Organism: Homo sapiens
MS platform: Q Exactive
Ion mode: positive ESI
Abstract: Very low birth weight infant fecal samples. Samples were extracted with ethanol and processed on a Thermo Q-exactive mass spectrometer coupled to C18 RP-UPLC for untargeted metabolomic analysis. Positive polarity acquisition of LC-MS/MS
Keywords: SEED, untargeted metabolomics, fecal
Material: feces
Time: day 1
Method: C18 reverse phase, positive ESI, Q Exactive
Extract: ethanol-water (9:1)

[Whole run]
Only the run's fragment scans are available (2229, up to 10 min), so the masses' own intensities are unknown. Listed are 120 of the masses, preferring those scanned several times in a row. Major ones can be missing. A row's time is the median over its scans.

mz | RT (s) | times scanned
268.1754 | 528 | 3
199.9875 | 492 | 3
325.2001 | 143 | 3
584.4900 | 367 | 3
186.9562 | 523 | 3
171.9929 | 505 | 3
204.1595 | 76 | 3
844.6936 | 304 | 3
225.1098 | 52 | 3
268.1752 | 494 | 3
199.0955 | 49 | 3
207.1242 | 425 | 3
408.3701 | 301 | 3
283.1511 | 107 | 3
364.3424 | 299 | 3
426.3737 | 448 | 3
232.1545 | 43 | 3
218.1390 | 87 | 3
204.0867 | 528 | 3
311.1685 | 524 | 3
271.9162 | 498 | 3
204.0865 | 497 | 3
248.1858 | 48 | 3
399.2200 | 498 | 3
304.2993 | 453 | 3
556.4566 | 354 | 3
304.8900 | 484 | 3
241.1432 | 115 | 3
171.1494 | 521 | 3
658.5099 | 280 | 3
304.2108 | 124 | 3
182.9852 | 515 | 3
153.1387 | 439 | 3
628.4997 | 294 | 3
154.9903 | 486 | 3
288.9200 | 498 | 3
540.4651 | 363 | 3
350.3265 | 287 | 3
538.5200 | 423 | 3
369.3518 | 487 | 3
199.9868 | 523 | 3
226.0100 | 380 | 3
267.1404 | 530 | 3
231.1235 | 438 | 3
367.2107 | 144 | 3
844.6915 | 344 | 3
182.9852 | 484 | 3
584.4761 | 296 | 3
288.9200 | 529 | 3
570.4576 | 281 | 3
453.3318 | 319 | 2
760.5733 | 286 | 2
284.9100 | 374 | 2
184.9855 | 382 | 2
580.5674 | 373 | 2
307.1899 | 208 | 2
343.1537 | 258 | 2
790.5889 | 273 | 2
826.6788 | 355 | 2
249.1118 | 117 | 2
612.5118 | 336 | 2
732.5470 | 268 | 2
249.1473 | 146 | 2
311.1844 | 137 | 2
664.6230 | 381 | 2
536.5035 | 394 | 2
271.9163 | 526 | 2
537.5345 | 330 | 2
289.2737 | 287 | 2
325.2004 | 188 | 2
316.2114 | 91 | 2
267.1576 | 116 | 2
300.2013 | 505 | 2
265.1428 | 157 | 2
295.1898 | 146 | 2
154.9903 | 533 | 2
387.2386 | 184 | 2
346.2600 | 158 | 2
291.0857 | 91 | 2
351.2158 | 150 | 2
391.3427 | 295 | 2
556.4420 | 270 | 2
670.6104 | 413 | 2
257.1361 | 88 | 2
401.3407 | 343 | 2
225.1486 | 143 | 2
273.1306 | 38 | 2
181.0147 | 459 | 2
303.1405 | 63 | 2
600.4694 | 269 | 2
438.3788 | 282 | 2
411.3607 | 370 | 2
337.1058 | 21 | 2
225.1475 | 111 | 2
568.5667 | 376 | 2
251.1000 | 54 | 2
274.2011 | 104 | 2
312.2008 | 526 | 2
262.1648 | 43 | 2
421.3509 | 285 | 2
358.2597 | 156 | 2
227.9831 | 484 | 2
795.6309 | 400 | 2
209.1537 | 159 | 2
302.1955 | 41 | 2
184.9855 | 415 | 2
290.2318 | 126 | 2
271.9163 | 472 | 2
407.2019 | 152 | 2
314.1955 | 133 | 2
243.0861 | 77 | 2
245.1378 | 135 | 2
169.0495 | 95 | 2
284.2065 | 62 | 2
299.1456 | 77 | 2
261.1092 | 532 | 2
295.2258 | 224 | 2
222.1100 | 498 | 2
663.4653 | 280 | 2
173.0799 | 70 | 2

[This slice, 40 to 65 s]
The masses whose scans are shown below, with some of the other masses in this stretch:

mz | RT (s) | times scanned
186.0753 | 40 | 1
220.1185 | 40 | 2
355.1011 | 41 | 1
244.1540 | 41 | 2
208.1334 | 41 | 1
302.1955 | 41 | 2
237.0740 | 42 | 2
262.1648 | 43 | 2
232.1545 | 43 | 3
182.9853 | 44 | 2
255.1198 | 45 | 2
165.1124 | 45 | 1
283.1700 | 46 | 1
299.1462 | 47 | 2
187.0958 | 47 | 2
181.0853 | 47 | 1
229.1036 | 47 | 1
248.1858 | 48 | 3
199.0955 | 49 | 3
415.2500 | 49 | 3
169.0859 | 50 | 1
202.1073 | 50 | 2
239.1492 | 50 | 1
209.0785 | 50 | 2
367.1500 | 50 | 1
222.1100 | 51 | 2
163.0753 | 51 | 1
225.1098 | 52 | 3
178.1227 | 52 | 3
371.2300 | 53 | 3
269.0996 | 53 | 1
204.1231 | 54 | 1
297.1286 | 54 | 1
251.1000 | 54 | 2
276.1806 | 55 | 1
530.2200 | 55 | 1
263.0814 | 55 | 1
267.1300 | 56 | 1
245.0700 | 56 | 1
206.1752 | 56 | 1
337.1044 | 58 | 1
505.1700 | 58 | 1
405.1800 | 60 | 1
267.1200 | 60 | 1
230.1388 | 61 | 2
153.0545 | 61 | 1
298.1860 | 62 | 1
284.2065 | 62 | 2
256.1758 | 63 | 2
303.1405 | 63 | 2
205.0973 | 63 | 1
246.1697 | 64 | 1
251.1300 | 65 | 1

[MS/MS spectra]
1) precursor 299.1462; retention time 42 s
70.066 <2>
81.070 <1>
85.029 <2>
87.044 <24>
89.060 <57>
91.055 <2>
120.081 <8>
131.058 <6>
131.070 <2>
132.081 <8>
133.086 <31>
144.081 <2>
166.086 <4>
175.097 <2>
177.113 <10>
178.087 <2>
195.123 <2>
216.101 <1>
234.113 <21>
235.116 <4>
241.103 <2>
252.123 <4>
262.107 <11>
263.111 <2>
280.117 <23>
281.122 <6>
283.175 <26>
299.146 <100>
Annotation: Low-mass fragments fit 132.081 C9H10N+, 120.081 C8H10N+, 89.060 C4H9O2+, 87.044 C4H7O2+.

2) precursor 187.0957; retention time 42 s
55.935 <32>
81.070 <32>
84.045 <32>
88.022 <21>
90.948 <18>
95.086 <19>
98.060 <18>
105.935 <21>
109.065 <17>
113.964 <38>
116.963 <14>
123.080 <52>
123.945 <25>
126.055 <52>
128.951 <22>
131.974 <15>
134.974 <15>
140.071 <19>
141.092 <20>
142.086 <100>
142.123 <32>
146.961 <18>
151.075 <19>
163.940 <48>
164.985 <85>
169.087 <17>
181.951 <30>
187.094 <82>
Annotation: Neutral losses: 2 H2O to 151.075, CH2O2 to 141.092, CH2O2 + H2O to 123.080. Low-mass fragments fit 141.092 C8H13O2+, 95.086 C7H11+, 81.070 C6H9+.

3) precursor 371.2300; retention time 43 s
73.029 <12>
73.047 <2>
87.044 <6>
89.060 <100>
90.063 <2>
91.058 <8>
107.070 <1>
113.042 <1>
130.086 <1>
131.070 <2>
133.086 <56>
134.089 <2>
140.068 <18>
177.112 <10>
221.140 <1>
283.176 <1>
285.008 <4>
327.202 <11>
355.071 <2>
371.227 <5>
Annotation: Tentatively Octaethylene glycol, OCCOCCOCCOCCOCCOCCOCCOCCO (C16H34O9, [M+H]+). Estimated probability 0.65.
Chance of each structure for C16H34O9 [M+H]+:
Octaethylene glycol, OCCOCCOCCOCCOCCOCCOCCOCCO: 65%
something else: 35%
Assigned peaks:
371.227 C16H35O9+ (precursor)
327.202 C14H31O8+ (C2H4O lost)
177.112 C8H17O4+
133.086 C6H13O3+
89.060 C4H9O2+
87.044 C4H7O2+
73.029 C3H5O2+

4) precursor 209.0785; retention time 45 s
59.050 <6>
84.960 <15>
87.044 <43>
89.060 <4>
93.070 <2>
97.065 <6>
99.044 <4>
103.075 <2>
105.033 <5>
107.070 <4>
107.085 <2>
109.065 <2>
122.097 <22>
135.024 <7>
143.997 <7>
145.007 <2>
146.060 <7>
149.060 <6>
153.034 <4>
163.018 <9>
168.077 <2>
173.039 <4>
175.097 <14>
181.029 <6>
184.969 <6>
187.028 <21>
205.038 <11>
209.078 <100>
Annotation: Best ion formula, uncertain: C9H14NaO4+.

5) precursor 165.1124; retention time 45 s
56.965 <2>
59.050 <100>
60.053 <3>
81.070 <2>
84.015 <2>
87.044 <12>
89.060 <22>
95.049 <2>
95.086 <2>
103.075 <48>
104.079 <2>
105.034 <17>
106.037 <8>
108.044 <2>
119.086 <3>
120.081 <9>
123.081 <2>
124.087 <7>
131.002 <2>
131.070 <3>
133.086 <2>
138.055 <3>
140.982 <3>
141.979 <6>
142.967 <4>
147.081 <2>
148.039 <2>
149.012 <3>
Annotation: Tentatively Triethylene glycol monomethyl ether, COCCOCCOCCO (C7H16O4, [M+H]+). Estimated probability 0.64. Class: Organooxygen compounds.
Chance of each structure for C7H16O4 [M+H]+:
Triethylene glycol monomethyl ether, COCCOCCOCCO: 64%
something else: 36%
Assigned peaks:
103.075 C5H11O2+ (C2H6O2 lost)
89.060 C4H9O2+ (C3H8O2 lost)
87.044 C4H7O2+
59.050 C3H7O+

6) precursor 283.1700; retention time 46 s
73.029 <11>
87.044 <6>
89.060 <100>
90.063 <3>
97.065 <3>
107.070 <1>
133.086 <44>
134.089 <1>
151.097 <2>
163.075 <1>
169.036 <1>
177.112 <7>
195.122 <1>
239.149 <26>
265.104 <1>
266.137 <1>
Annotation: Low-mass fragments fit 89.060 C4H9O2+, 87.044 C4H7O2+, 73.029 C3H5O2+.

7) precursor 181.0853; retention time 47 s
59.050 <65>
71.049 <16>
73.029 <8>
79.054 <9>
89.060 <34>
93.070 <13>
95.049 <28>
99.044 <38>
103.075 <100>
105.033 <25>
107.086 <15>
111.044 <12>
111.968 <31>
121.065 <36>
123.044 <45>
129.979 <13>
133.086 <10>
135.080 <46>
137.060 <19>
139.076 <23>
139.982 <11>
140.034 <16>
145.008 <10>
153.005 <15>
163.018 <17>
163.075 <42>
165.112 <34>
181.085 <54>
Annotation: Composition C10H13O3+; not identified further. This scan alone may not settle the call. Estimated probability 0.95.
Assigned peaks:
181.085 C10H13O3+ (precursor)
163.075 C10H11O2+ (H2O lost)
139.076 C8H11O2+ (C2H2O lost)
137.060 C8H9O2+ (C2H4O lost)
135.080 C9H11O+ (CH2O2 lost)
123.044 C7H7O2+ (C3H6O lost)
121.065 C8H9O+ (C2H4O2 lost)
111.044 C6H7O2+ (C4H6O lost)
107.086 C8H11+ (C2H2O3 lost)
105.033 C7H5O+ (C3H8O2 lost)
99.044 C5H7O2+ (C5H6O lost)
95.049 C6H7O+ (C4H6O2 lost)
93.070 C7H9+ (C3H4O3 lost)
89.060 C4H9O2+ (C6H4O lost)
79.054 C6H7+
73.029 C3H5O2+
71.049 C4H7O+
59.050 C3H7O+

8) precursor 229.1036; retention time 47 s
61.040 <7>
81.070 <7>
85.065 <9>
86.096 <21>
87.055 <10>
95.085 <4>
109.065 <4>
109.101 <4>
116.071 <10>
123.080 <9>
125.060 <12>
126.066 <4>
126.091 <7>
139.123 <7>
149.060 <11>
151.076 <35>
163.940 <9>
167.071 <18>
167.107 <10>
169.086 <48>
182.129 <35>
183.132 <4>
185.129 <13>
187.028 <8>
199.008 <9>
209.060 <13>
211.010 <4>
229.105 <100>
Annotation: Not annotated.

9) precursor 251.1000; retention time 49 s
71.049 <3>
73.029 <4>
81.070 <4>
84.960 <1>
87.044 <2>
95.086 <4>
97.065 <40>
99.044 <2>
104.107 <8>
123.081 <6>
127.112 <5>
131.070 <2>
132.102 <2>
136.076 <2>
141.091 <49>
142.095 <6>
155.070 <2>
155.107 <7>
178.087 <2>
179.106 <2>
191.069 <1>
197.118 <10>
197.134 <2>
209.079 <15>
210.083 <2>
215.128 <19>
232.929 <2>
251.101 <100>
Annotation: Best ion formula, uncertain: C10H16N2NaO4+. Another ion of the same compound would help confirm this. Estimated probability 0.72.
Assigned peaks:
251.101 C10H16N2NaO4+ (precursor)
209.079 C9H14NaO4+ (CH2N2 lost)
178.087 C10H12NO2+
155.107 C9H15O2+ (CHN2NaO2 lost)
141.091 C8H13O2+
136.076 C8H10NO+
132.102 C6H14NO2+
127.112 C8H15O+
123.081 C8H11O+
104.107 C5H14NO+
97.065 C6H9O+
95.086 C7H11+
81.070 C6H9+
73.029 C3H5O2+
71.049 C4H7O+

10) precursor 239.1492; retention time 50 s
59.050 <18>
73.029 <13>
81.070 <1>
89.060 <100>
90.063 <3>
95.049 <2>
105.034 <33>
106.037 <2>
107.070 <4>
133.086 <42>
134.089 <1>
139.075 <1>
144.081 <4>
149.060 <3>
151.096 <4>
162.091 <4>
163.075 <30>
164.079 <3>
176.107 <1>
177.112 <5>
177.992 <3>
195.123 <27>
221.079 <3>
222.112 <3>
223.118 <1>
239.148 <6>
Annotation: Likely pentaethylene glycol, OCCOCCOCCOCCOCCO or a close isomer (C10H22O6, [M+H]+). Estimated probability 0.73.
Chance of each structure for C10H22O6 [M+H]+:
pentaethylene glycol, OCCOCCOCCOCCOCCO: 45%
something else: 55%
Assigned peaks:
239.148 C10H23O6+ (precursor)
195.123 C8H19O5+ (C2H4O lost)
177.112 C8H17O4+ (C2H6O2 lost)
133.086 C6H13O3+
105.034 C7H5O+
89.060 C4H9O2+
73.029 C3H5O2+
59.050 C3H7O+

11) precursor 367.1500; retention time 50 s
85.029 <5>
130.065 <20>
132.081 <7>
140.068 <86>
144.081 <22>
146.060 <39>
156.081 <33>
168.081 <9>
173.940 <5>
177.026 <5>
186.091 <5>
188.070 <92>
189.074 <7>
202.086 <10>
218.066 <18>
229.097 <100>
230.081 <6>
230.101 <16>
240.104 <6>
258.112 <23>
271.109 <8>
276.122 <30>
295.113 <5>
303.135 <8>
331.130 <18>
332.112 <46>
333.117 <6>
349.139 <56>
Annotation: Likely 1-beta-D-Glucopyranosyl-L-tryptophan, NC(Cc1cn(C2OC(CO)C(O)C(O)C2O)c2ccccc12)C(=O)O or a close isomer (C17H22N2O7, [M+H]+). Estimated probability 0.84.
Assigned peaks:
349.139 C17H21N2O6+ (H2O lost)
332.112 C17H18NO6+ (H2O + NH3 lost)
331.130 C17H19N2O5+ (2 H2O lost)
303.135 C16H19N2O4+ (CH2O2 + H2O lost)
276.122 C15H18NO4+ (C2H5NO3 lost)
271.109 C15H15N2O3+
258.112 C15H16NO3+
230.081 C13H12NO3+
229.097 C13H13N2O2+
218.066 C8H12NO6+
202.086 C12H12NO2+
188.070 C11H10NO2+
186.091 C12H12NO+
168.081 C12H10N+
156.081 C11H10N+
146.060 C9H8NO+
144.081 C10H10N+
132.081 C9H10N+
130.065 C9H8N+
85.029 C4H5O2+

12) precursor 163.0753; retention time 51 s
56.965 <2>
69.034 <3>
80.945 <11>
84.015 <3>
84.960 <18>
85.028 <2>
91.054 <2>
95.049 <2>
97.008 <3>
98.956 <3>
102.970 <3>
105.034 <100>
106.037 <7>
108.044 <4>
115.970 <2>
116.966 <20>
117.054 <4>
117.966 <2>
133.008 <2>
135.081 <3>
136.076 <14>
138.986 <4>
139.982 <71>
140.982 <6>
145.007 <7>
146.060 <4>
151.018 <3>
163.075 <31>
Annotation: Composition C10H11O2+; not identified further. Possibly formed in the source. Some main peaks are unassigned, so the spectrum may be mixed.

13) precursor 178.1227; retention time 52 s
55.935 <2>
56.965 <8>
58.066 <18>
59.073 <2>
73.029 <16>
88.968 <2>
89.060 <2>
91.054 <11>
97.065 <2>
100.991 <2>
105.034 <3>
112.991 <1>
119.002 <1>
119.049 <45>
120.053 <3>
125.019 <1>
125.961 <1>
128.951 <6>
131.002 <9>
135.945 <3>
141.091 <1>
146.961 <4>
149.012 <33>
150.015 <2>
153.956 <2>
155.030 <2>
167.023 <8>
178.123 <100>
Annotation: Tentatively trimethyl(phenacyl)azanium, C[N+](C)(C)CC(=O)c1ccccc1 or a related isomer (C11H16NO, [M]+).

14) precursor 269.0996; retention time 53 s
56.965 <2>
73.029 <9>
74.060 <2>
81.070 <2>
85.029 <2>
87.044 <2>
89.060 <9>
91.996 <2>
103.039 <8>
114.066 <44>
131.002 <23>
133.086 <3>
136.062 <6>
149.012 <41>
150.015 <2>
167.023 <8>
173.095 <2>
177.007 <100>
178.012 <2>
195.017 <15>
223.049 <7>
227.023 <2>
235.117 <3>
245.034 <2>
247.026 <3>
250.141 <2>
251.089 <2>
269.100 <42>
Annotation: Low-mass fragments fit 103.039 C4H7O3+, 89.060 C4H9O2+, 73.029 C3H5O2+.

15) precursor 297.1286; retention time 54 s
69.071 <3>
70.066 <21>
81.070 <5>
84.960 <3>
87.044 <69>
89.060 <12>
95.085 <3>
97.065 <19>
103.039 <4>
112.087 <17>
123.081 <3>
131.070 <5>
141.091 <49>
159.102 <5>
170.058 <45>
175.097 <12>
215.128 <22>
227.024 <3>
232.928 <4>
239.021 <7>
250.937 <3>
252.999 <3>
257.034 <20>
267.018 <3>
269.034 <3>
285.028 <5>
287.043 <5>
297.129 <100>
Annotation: Low-mass fragments fit 103.039 C4H7O3+, 89.060 C4H9O2+, 87.044 C4H7O2+, 81.070 C6H9+, 70.066 C4H8N+.

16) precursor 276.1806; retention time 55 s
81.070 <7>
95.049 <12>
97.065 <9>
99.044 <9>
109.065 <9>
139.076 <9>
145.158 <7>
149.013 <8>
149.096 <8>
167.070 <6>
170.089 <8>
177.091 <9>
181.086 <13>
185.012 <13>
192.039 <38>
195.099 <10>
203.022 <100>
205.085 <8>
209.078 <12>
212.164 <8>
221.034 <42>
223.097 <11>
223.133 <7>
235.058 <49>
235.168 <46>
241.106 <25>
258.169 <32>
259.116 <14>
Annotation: Best ion formula, uncertain: C13H26NO5+. This scan alone may not settle the call. Some main peaks are unassigned, so the spectrum may be mixed.

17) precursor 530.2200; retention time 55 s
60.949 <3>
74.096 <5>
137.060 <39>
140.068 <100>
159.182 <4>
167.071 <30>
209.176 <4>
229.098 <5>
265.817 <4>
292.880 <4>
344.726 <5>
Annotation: Best ion formula, uncertain: C24H36NO12+. This scan alone may not settle the call. Some main peaks are unassigned, so the spectrum may be mixed.

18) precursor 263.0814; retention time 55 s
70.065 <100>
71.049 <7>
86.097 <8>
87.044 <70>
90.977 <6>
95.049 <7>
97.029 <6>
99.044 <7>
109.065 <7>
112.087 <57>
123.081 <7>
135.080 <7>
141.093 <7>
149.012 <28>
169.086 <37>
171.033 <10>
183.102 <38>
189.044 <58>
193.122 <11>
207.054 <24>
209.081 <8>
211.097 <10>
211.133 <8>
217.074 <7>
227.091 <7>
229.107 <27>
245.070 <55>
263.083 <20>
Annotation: Candidate ion formulas, none certain: C8H15N4O4S+ 0.19. Low-mass fragments fit 87.044 C4H7O2+, 86.097 C5H12N+, 70.065 C4H8N+.

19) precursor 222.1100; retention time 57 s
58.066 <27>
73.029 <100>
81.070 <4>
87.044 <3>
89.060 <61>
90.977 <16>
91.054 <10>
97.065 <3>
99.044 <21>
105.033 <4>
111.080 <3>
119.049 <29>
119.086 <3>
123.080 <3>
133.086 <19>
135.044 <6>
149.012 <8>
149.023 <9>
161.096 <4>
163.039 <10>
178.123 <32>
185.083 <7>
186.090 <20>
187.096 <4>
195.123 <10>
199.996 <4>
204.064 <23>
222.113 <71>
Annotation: Likely formula C12H15NO3 ([M+H]+, ion C12H16NO3+). Estimated probability 0.85.
Assigned peaks:
222.113 C12H16NO3+ (precursor)
178.123 C11H16NO+ (CO2 lost)
163.039 C9H7O3+ (C3H9N lost)
149.023 C8H5O3+ (C4H11N lost)
135.044 C8H7O2+ (C4H9NO lost)
119.049 C8H7O+
105.033 C7H5O+
99.044 C5H7O2+
91.054 C7H7+
81.070 C6H9+
73.029 C3H5O2+
58.066 C3H8N+

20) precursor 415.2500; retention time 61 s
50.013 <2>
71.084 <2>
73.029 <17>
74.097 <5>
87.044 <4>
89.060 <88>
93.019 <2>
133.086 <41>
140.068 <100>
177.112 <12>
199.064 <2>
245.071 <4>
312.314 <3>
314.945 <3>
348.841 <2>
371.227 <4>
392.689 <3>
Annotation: Low-mass fragments fit 89.060 C4H9O2+, 73.029 C3H5O2+.

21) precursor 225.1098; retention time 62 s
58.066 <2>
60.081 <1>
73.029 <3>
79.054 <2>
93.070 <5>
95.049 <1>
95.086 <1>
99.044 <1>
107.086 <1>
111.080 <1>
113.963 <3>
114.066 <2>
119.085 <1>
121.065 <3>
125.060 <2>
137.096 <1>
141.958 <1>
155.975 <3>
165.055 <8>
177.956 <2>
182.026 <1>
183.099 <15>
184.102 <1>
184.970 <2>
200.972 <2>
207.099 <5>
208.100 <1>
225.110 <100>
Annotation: Likely formula C10H18O4 ([M+Na]+, ion C10H18NaO4+). This scan alone may not settle the call. Estimated probability 0.78.
Chance of each structure for C10H18O4 [M+Na]+:
Sebacic acid, O=C(O)CCCCCCCCC(=O)O: 10%
something else: 90%
Assigned peaks:
225.110 C10H18NaO4+ (precursor)
207.099 C10H16NaO3+ (H2O lost)
183.099 C8H16NaO3+ (C2H2O lost)
137.096 C9H13O+
125.060 C7H9O2+
121.065 C8H9O+
119.085 C9H11+
111.080 C7H11O+
107.086 C8H11+
99.044 C5H7O2+
95.086 C7H11+
95.049 C6H7O+
93.070 C7H9+
79.054 C6H7+
73.029 C3H5O2+

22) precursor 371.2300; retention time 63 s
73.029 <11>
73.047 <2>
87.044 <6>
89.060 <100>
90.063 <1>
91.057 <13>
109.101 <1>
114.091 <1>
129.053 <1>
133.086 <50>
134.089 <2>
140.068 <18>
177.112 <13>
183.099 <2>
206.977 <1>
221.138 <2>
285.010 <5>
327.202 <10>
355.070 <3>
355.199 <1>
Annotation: Tentatively Octaethylene glycol, OCCOCCOCCOCCOCCOCCOCCOCCO (C16H34O9, [M+H]+). Estimated probability 0.64.
Chance of each structure for C16H34O9 [M+H]+:
Octaethylene glycol, OCCOCCOCCOCCOCCOCCOCCOCCO: 64%
something else: 36%
Assigned peaks:
327.202 C14H31O8+ (C2H4O lost)
177.112 C8H17O4+
133.086 C6H13O3+
89.060 C4H9O2+
87.044 C4H7O2+
73.029 C3H5O2+

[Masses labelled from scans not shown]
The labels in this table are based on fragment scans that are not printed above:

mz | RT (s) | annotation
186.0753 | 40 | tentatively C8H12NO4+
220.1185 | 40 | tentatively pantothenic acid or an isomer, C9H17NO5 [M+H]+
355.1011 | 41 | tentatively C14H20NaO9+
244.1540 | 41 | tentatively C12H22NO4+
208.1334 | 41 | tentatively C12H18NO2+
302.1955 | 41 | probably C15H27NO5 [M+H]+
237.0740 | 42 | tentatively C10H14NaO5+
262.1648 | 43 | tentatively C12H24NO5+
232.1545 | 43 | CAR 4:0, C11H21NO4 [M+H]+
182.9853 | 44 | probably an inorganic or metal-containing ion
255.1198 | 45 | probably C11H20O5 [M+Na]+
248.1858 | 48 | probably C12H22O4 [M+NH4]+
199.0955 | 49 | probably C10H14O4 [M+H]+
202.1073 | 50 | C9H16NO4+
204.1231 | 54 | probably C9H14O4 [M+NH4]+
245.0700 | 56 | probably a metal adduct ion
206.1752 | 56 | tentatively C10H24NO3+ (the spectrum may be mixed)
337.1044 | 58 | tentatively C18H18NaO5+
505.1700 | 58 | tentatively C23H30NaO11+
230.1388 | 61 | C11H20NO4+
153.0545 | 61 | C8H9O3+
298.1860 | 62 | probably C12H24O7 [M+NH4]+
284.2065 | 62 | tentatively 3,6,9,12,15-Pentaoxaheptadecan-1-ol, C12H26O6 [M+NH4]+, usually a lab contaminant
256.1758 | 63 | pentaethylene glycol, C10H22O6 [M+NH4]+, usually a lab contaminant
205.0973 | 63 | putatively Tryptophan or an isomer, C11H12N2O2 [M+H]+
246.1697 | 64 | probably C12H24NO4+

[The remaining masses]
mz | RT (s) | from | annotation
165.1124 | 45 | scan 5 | tentatively Triethylene glycol monomethyl ether, C7H16O4 [M+H]+, usually a lab contaminant
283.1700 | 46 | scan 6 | unknown
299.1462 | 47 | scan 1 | unknown
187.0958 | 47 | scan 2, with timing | probably [M+Na]+ of the molecule that gives 165.1124 (tentatively Triethylene glycol monomethyl ether), usually a lab contaminant
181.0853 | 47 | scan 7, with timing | probably [M+H-H2O]+ of the molecule that gives 199.0955 (C10H14O4)
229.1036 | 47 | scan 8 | unknown
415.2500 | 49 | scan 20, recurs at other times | unknown (perhaps background, or a peak's tail)
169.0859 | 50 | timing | probably [M+H-H2O]+ of the molecule that gives 204.1231 (C9H14O4)
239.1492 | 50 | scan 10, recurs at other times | likely pentaethylene glycol or an isomer, C10H22O6 [M+H]+, usually a lab contaminant (perhaps background, or a peak's tail)
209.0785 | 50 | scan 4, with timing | probably [M+Na]+ of the molecule that gives 204.1231 (C9H14O4)
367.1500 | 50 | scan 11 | likely 1-beta-D-Glucopyranosyl-L-tryptophan or an isomer, C17H22N2O7 [M+H]+
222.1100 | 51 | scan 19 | probably C12H15NO3 [M+H]+
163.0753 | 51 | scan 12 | probably C10H11O2+ (the spectrum may be mixed)
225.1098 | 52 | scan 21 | probably C10H18O4 [M+Na]+
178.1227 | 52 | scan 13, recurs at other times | tentatively trimethyl(phenacyl)azanium or an isomer, C11H16NO [M]+ (perhaps background, or a peak's tail)
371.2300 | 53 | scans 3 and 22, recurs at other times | tentatively Octaethylene glycol, C16H34O9 [M+H]+, usually a lab contaminant (perhaps background, or a peak's tail)
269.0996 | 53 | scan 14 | unknown
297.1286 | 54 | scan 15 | unknown
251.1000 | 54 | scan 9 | tentatively C10H16N2NaO4+
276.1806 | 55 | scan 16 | tentatively C13H26NO5+ (the spectrum may be mixed)
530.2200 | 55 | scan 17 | tentatively C24H36NO12+ (the spectrum may be mixed)
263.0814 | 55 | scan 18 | unknown
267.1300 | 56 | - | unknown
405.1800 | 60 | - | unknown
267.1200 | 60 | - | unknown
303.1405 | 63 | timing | probably [M+Na]+ of the molecule that gives 298.1860 (C12H24O7)
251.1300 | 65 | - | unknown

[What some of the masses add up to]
- At 45 s, 2 masses probably come from one molecule, tentatively Triethylene glycol monomethyl ether (C7H16O4), usually a lab contaminant: 165.1124 [M+H]+ and 187.0958 [M+Na]+.
- At 49 s, 2 masses probably come from one molecule, C10H14O4: 199.0955 [M+H]+ and 181.0853 [M+H-H2O]+.
- At 54 s, 3 masses probably come from one molecule, C9H14O4: 204.1231 [M+NH4]+, 209.0785 [M+Na]+ and 169.0859 [M+H-H2O]+.
- At 62 s, 2 masses probably come from one molecule, C12H24O7: 298.1860 [M+NH4]+ and 303.1405 [M+Na]+.